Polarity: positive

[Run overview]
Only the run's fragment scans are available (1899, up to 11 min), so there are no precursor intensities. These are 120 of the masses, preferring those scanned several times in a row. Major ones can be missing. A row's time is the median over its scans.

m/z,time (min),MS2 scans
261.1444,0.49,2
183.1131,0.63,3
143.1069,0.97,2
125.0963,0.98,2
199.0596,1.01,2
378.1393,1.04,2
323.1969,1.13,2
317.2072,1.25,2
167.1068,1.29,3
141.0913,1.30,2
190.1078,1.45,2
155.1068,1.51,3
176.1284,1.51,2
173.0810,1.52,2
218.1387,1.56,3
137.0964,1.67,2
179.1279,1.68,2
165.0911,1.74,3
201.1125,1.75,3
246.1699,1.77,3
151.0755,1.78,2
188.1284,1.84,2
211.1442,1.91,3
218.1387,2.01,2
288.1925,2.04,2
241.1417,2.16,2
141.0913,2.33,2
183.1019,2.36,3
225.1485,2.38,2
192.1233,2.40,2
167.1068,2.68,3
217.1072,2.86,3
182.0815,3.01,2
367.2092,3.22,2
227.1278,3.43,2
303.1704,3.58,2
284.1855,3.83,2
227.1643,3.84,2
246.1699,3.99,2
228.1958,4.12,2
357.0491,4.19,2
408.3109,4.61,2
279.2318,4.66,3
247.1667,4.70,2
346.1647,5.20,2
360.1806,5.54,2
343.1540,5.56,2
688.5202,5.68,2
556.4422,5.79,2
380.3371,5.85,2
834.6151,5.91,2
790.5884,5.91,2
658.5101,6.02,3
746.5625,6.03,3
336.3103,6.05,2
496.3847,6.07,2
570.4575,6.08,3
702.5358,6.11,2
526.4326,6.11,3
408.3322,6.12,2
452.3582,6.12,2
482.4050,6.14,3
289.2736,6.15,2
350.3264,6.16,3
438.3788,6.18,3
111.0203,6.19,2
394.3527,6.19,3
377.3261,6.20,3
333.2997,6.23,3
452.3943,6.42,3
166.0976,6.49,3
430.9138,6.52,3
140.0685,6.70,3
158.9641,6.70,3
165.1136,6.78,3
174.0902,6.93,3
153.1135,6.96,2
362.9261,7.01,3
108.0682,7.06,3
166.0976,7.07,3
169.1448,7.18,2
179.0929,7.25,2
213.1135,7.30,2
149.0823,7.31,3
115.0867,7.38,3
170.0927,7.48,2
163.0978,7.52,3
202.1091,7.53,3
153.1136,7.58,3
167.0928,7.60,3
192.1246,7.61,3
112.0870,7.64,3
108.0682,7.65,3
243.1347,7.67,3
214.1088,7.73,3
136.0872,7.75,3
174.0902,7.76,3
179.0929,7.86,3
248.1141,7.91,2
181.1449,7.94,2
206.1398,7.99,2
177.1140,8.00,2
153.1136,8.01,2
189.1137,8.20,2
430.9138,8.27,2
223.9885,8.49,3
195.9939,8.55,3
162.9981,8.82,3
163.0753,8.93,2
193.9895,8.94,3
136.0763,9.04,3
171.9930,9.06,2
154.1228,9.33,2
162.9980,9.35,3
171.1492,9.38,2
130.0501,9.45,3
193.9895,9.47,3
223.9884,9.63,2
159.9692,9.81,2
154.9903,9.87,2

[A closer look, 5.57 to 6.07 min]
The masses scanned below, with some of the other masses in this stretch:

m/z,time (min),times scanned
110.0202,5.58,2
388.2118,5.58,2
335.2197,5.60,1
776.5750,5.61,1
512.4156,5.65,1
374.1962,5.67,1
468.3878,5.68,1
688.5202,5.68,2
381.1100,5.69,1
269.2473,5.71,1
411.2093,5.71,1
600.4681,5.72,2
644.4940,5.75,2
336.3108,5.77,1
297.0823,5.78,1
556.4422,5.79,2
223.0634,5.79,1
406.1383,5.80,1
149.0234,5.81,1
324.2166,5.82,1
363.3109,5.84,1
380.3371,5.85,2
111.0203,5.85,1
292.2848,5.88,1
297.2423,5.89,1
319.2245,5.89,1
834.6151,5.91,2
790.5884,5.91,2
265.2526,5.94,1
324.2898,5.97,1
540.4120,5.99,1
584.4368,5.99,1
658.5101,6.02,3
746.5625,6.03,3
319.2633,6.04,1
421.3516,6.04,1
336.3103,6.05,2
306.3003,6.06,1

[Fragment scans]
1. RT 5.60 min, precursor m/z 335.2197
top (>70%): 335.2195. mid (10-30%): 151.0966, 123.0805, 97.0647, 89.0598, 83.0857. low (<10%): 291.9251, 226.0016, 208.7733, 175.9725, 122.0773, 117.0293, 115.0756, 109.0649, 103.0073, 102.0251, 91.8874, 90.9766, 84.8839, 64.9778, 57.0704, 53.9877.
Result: Composition C18H32NaO4+; not identified further. This ion alone may not settle the call.

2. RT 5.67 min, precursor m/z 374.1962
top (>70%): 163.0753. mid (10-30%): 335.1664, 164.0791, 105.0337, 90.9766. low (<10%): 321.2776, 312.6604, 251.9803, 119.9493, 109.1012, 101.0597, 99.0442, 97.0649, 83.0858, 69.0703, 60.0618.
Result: Ion C21H28NO5+, likely [M+NH4]+ of C21H24O5; structure open.
Candidates for C21H24O5 [M+NH4]+, with the chance of each: CC(COC(C)C(C)OC(=O)c1ccccc1)OC(=O)c1ccccc1 (in silico), p=16% | something else, p=84%
Fragment ions: 69.0703 C5H9+ | 83.0858 C6H11+ | 97.0649 C6H9O+ | 99.0442 C5H7O2+ | 101.0597 C5H9O2+ | 105.0337 C7H5O+ | 109.1012 C8H13+ | 163.0753 C10H11O2+

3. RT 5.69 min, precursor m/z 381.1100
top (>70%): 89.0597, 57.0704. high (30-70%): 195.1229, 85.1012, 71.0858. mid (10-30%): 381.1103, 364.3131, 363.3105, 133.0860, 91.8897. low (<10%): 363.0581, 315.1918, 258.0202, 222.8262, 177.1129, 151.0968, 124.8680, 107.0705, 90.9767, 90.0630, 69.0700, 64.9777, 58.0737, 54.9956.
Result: Tentatively Di(propylene glycol) dibenzoate, CC(COCC(C)OC(=O)c1ccccc1)OC(=O)c1ccccc1 (C20H22O5, [M+K]+). This ion alone may not settle the call.
Fragment ions: 57.0704 C4H9+ | 69.0700 C5H9+ | 71.0858 C5H11+ | 85.1012 C6H13+ | 107.0705 C4H11O3+ | 151.0968 C6H15O4+ | 381.1103 C20H22KO5+ precursor

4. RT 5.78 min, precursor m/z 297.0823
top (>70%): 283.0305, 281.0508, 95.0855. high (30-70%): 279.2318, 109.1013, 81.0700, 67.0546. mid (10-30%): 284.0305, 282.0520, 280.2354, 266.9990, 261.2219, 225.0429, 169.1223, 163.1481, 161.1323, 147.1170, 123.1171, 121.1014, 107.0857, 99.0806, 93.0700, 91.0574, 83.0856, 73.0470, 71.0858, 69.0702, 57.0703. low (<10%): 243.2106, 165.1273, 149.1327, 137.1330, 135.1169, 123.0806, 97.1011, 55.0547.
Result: By mass alone: 95.0855 C7H11+, 93.0700 C7H9+, 83.0856 C6H11+, 81.0700 C6H9+, 71.0858 C5H11+, 69.0702 C5H9+, 67.0546 C5H7+, 57.0703 C4H9+, 55.0547 C4H7+. No confident formula. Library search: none.

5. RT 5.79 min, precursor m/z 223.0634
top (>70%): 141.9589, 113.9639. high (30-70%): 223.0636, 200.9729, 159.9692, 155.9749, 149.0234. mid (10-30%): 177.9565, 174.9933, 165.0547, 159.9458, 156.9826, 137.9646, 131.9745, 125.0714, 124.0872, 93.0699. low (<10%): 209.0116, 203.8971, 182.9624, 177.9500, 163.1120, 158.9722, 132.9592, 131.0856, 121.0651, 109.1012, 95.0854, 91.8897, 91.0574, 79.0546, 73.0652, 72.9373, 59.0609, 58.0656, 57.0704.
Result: Likely inorganic or metal-containing ion.

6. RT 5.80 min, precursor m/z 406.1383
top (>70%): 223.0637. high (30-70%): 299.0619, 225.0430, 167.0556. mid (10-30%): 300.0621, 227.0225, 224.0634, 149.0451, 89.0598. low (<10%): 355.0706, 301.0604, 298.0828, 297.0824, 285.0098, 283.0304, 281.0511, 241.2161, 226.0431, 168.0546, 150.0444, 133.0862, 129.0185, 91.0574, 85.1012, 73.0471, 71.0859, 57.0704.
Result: Likely siloxane background ion.

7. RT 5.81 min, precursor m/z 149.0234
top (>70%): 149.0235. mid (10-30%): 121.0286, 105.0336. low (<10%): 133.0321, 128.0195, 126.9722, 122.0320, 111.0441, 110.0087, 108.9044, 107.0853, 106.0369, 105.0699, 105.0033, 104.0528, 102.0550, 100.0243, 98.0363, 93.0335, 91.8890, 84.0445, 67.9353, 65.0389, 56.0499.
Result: Composition C8H5O3+; not identified further.
Fragment ions: 65.0389 C5H5+ | 93.0335 C6H5O+ | 105.0336 C7H5O+ | 121.0286 C7H5O2+ | 149.0235 C8H5O3+ precursor

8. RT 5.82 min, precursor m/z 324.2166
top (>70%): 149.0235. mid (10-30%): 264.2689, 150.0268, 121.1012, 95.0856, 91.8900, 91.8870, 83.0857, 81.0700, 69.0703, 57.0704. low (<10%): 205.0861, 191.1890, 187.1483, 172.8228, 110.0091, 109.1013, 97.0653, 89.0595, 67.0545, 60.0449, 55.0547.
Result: Composition C18H30NO4+; not identified further.
Fragment ions: 55.0547 C4H7+ | 57.0704 C4H9+ | 67.0545 C5H7+ | 69.0703 C5H9+ | 81.0700 C6H9+ | 83.0857 C6H11+ | 95.0856 C7H11+ | 97.0653 C6H9O+ | 109.1013 C8H13+ | 121.1012 C9H13+ | 149.0235 C8H5O3+ | 187.1483 C14H19+

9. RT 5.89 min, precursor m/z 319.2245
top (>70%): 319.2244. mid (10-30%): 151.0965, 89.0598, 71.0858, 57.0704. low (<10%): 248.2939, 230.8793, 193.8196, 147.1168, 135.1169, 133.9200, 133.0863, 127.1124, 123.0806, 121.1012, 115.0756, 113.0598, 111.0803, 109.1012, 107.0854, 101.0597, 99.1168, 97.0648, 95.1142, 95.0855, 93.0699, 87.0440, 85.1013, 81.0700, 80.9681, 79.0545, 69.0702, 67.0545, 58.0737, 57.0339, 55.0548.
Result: Composition C18H32NaO3+; not identified further. This ion alone may not settle the call.
Fragment ions: 55.0548 C4H7+ | 57.0339 C3H5O+ | 57.0704 C4H9+ | 67.0545 C5H7+ | 69.0702 C5H9+ | 71.0858 C5H11+ | 79.0545 C6H7+ | 81.0700 C6H9+ | 85.1013 C6H13+ | 87.0440 C4H7O2+ | 93.0699 C7H9+ | 95.0855 C7H11+ | 97.0648 C6H9O+ | 99.1168 C7H15+ | 101.0597 C5H9O2+ | 107.0854 C8H11+ | 109.1012 C8H13+ | 111.0803 C7H11O+ | 113.0598 C6H9O2+ | 115.0756 C6H11O2+ | 121.1012 C9H13+ | 123.0806 C8H11O+ | 127.1124 C8H15O+ | 135.1169 C10H15+ | 147.1168 C11H15+ | 319.2244 C18H32NaO3+ precursor

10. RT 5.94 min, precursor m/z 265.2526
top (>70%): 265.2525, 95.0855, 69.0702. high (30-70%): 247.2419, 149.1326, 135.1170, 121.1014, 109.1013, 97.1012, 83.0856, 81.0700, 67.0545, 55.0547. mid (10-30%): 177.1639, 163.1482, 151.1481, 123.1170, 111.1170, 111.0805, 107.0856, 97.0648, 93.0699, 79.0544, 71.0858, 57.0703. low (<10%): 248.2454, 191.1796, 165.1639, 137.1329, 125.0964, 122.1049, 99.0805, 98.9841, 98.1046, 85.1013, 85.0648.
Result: Composition C18H33O+; not identified further. Likely class: Fatty Acyls.
Fragment ions: 55.0547 C4H7+ | 57.0703 C4H9+ | 67.0545 C5H7+ | 69.0702 C5H9+ | 71.0858 C5H11+ | 79.0544 C6H7+ | 81.0700 C6H9+ | 83.0856 C6H11+ | 85.0648 C5H9O+ | 85.1013 C6H13+ | 93.0699 C7H9+ | 95.0855 C7H11+ | 97.0648 C6H9O+ | 97.1012 C7H13+ | 99.0805 C6H11O+ | 107.0856 C8H11+ | 109.1013 C8H13+ | 111.0805 C7H11O+ | 111.1170 C8H15+ | 121.1014 C9H13+ | 123.1170 C9H15+ | 125.0964 C8H13O+ | 135.1170 C10H15+ | 137.1329 C10H17+ | 149.1326 C11H17+ | 151.1481 C11H19+ | 163.1482 C12H19+ | 165.1639 C12H21+ | 177.1639 C13H21+ | 191.1796 C14H23+ | 247.2419 C18H31+ | 265.2525 C18H33O+ precursor

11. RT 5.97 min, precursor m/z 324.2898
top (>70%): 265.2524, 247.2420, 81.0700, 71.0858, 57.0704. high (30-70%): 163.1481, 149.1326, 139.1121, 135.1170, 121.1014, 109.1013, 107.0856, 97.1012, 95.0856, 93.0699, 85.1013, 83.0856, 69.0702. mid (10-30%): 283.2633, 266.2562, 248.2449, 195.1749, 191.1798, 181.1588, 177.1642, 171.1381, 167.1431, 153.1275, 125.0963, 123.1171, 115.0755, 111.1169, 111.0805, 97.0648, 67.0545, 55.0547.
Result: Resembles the [M+H]+ spectrum of FA 18:1 amide (m/z 282.2791); the precursor differs by +C2H2O. 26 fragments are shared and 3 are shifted. That gives C20H37NO2 ([M+H]+). The formula is firmer than the structure.
Fragment ions: 55.0547 C4H7+ | 57.0704 C4H9+ | 67.0545 C5H7+ | 69.0702 C5H9+ | 71.0858 C5H11+ | 81.0700 C6H9+ | 83.0856 C6H11+ | 85.1013 C6H13+ | 93.0699 C7H9+ | 95.0856 C7H11+ | 97.0648 C6H9O+ | 97.1012 C7H13+ | 107.0856 C8H11+ | 109.1013 C8H13+ | 111.0805 C7H11O+ | 111.1169 C8H15+ | 121.1014 C9H13+ | 123.1171 C9H15+ | 125.0963 C8H13O+ | 135.1170 C10H15+ | 139.1121 C9H15O+ | 149.1326 C11H17+ | 153.1275 C10H17O+ | 163.1481 C12H19+ | 167.1431 C11H19O+ | 177.1642 C13H21+ | 191.1798 C14H23+ | 195.1749 C13H23O+ | 247.2420 C18H31+ | 265.2524 C18H33O+

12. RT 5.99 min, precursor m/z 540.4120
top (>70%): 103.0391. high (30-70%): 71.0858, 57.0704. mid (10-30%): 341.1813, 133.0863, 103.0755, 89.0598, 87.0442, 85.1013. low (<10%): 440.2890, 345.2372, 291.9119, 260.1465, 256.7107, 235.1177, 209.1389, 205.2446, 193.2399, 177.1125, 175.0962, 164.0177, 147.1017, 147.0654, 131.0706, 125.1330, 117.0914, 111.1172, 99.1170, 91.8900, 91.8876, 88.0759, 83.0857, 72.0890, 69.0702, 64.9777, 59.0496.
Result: [M+NH4]+ of C27H54O9; a weak lead is CCCCCCCCCCCCCOCCOCCOCCOCCOCCOCCOCC(=O)O or something close to it.
Fragment ions: 57.0704 C4H9+ | 59.0496 C3H7O+ | 69.0702 C5H9+ | 71.0858 C5H11+ | 83.0857 C6H11+ | 85.1013 C6H13+ | 87.0442 C4H7O2+ | 89.0598 C4H9O2+ | 103.0391 C4H7O3+ | 103.0755 C5H11O2+ | 117.0914 C6H13O2+ | 131.0706 C6H11O3+ | 133.0863 C6H13O3+ | 147.0654 C6H11O4+ | 147.1017 C7H15O3+ | 177.1125 C8H17O4+ | 209.1389 C9H21O5+ | 235.1177 C10H19O6+ | 341.1813 C14H29O9+

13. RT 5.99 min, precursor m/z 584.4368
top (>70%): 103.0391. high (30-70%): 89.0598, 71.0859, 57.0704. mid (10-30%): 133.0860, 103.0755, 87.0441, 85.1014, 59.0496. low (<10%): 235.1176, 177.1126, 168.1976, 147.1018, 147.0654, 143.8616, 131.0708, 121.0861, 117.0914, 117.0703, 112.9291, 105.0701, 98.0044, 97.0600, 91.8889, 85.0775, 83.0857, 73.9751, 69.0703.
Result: Ion C29H62NO10+, likely [M+NH4]+ of C29H58O10; structure open.
Candidates for C29H58O10 [M+NH4]+, with the chance of each: CCCCCCCCCCCCCOCCOCCOCCOCCOCCOCCOCCOCC(=O)O, p=50% | something else, p=50%
Fragment ions: 57.0704 C4H9+ | 59.0496 C3H7O+ | 69.0703 C5H9+ | 71.0859 C5H11+ | 85.1014 C6H13+ | 87.0441 C4H7O2+ | 89.0598 C4H9O2+ | 103.0391 C4H7O3+ | 103.0755 C5H11O2+ | 117.0914 C6H13O2+ | 121.0861 C5H13O3+ | 131.0708 C6H11O3+ | 133.0860 C6H13O3+ | 147.0654 C6H11O4+ | 147.1018 C7H15O3+ | 235.1176 C10H19O6+

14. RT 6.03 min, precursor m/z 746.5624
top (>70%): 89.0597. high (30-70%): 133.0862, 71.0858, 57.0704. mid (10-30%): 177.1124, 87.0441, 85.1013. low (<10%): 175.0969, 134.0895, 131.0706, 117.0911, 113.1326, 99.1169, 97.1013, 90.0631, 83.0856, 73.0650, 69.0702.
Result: Ion C37H80NO13+, likely [M+NH4]+ of C37H76O13; structure open.
Fragment ions: 57.0704 C4H9+ | 71.0858 C5H11+ | 73.0650 C4H9O+ | 85.1013 C6H13+ | 87.0441 C4H7O2+ | 89.0597 C4H9O2+ | 117.0911 C6H13O2+ | 133.0862 C6H13O3+ | 177.1124 C8H17O4+

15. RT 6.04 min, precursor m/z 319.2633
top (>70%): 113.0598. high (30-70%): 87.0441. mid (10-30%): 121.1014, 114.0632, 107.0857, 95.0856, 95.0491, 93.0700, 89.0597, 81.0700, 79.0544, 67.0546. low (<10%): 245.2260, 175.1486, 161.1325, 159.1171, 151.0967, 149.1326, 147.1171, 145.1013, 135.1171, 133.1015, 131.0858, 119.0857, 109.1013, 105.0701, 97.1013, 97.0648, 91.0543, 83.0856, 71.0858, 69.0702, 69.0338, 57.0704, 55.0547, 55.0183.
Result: Composition C21H35O2+; not identified further.
Fragment ions: 55.0183 C3H3O+ | 55.0547 C4H7+ | 57.0704 C4H9+ | 67.0546 C5H7+ | 69.0338 C4H5O+ | 69.0702 C5H9+ | 71.0858 C5H11+ | 79.0544 C6H7+ | 81.0700 C6H9+ | 83.0856 C6H11+ | 87.0441 C4H7O2+ | 91.0543 C7H7+ | 93.0700 C7H9+ | 95.0491 C6H7O+ | 95.0856 C7H11+ | 97.0648 C6H9O+ | 97.1013 C7H13+ | 105.0701 C8H9+ | 107.0857 C8H11+ | 109.1013 C8H13+ | 113.0598 C6H9O2+ | 119.0857 C9H11+ | 121.1014 C9H13+ | 131.0858 C10H11+ | 133.1015 C10H13+ | 135.1171 C10H15+ | 145.1013 C11H13+ | 147.1171 C11H15+ | 149.1326 C11H17+ | 159.1171 C12H15+ | 161.1325 C12H17+ | 175.1486 C13H19+ | 245.2260 C18H29+

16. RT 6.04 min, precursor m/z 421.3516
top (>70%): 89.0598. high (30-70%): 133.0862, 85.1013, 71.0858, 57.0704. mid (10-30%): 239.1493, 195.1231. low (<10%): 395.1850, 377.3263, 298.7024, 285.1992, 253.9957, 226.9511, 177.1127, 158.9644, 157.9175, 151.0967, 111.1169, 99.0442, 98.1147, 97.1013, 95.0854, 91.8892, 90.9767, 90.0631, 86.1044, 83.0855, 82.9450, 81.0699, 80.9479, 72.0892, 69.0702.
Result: Ion C23H49O6+, likely [M+H]+ of C23H48O6; structure open. Likely class: Organooxygen compounds.
Candidates for C23H48O6 [M+H]+, with the chance of each: 2-[2-[2-[2-(2-tridecoxyethoxy)ethoxy]ethoxy]ethoxy]ethanol, CCCCCCCCCCCCCOCCOCCOCCOCCOCCO, p=48% | something else, p=52%
Fragment ions: 57.0704 C4H9+ | 69.0702 C5H9+ | 71.0858 C5H11+ | 85.1013 C6H13+ | 151.0967 C6H15O4+ | 195.1231 C8H19O5+ | 239.1493 C10H23O6+ | 377.3263 C21H45O5+

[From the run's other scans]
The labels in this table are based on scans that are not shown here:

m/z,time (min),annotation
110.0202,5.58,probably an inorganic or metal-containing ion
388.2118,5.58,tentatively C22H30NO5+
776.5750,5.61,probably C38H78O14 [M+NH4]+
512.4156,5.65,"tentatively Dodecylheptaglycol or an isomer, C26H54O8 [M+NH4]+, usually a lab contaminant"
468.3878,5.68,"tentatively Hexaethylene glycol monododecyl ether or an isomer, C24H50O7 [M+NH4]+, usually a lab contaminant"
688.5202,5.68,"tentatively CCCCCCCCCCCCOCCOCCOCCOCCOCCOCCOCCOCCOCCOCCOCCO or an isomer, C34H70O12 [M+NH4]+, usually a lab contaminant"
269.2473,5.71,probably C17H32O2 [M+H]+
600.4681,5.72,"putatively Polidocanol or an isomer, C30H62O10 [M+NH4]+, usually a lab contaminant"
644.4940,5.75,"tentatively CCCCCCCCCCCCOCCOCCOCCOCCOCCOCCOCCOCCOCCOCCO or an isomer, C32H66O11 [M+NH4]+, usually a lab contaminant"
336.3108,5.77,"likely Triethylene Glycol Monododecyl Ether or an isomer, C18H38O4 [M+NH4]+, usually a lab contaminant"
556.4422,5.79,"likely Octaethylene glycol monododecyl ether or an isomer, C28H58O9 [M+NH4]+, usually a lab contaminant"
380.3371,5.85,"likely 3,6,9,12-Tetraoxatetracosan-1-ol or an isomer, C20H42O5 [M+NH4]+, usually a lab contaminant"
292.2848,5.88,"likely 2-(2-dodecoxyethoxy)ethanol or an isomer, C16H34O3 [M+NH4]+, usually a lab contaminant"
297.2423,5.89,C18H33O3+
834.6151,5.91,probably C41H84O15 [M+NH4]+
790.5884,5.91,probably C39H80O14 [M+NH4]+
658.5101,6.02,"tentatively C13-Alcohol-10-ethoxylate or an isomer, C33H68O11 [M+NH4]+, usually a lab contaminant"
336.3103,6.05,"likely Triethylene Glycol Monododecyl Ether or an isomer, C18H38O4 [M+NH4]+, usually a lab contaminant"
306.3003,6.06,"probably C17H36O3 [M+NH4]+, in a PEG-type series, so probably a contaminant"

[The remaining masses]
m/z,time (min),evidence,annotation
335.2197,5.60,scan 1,probably C18H32NaO4+
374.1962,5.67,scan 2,probably C21H24O5 [M+NH4]+
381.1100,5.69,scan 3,"tentatively Di(propylene glycol) dibenzoate, C20H22O5 [M+K]+, usually a lab contaminant"
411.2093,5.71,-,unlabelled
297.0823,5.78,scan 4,unlabelled
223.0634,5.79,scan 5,probably an inorganic or metal-containing ion
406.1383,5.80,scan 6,probably a siloxane background ion
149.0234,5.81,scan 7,C8H5O3+
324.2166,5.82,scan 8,C18H30NO4+
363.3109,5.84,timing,"probably [M+H]+ of the molecule that gives 380.3371 (likely 3,6,9,12-Tetraoxatetracosan-1-ol or an isomer), usually a lab contaminant"
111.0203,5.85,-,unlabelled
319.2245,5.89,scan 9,probably C18H32NaO3+
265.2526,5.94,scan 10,C18H33O+
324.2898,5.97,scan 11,probably C20H37NO2 [M+H]+
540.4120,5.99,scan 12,"tentatively CCCCCCCCCCCCCOCCOCCOCCOCCOCCOCCOCC(=O)O or an isomer, C27H54O9 [M+NH4]+, usually a lab contaminant"
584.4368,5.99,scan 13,"probably C29H58O10 [M+NH4]+, in a PEG-type series, so probably a contaminant"
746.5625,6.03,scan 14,probably C37H76O13 [M+NH4]+
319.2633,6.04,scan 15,C21H35O2+
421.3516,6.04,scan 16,probably C23H48O6 [M+H]+

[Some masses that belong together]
- At 5.85 min, 2 masses probably come from one molecule, likely 3,6,9,12-Tetraoxatetracosan-1-ol or an isomer (C20H42O5), usually a lab contaminant: 380.3371 [M+NH4]+ and 363.3109 [M+H]+.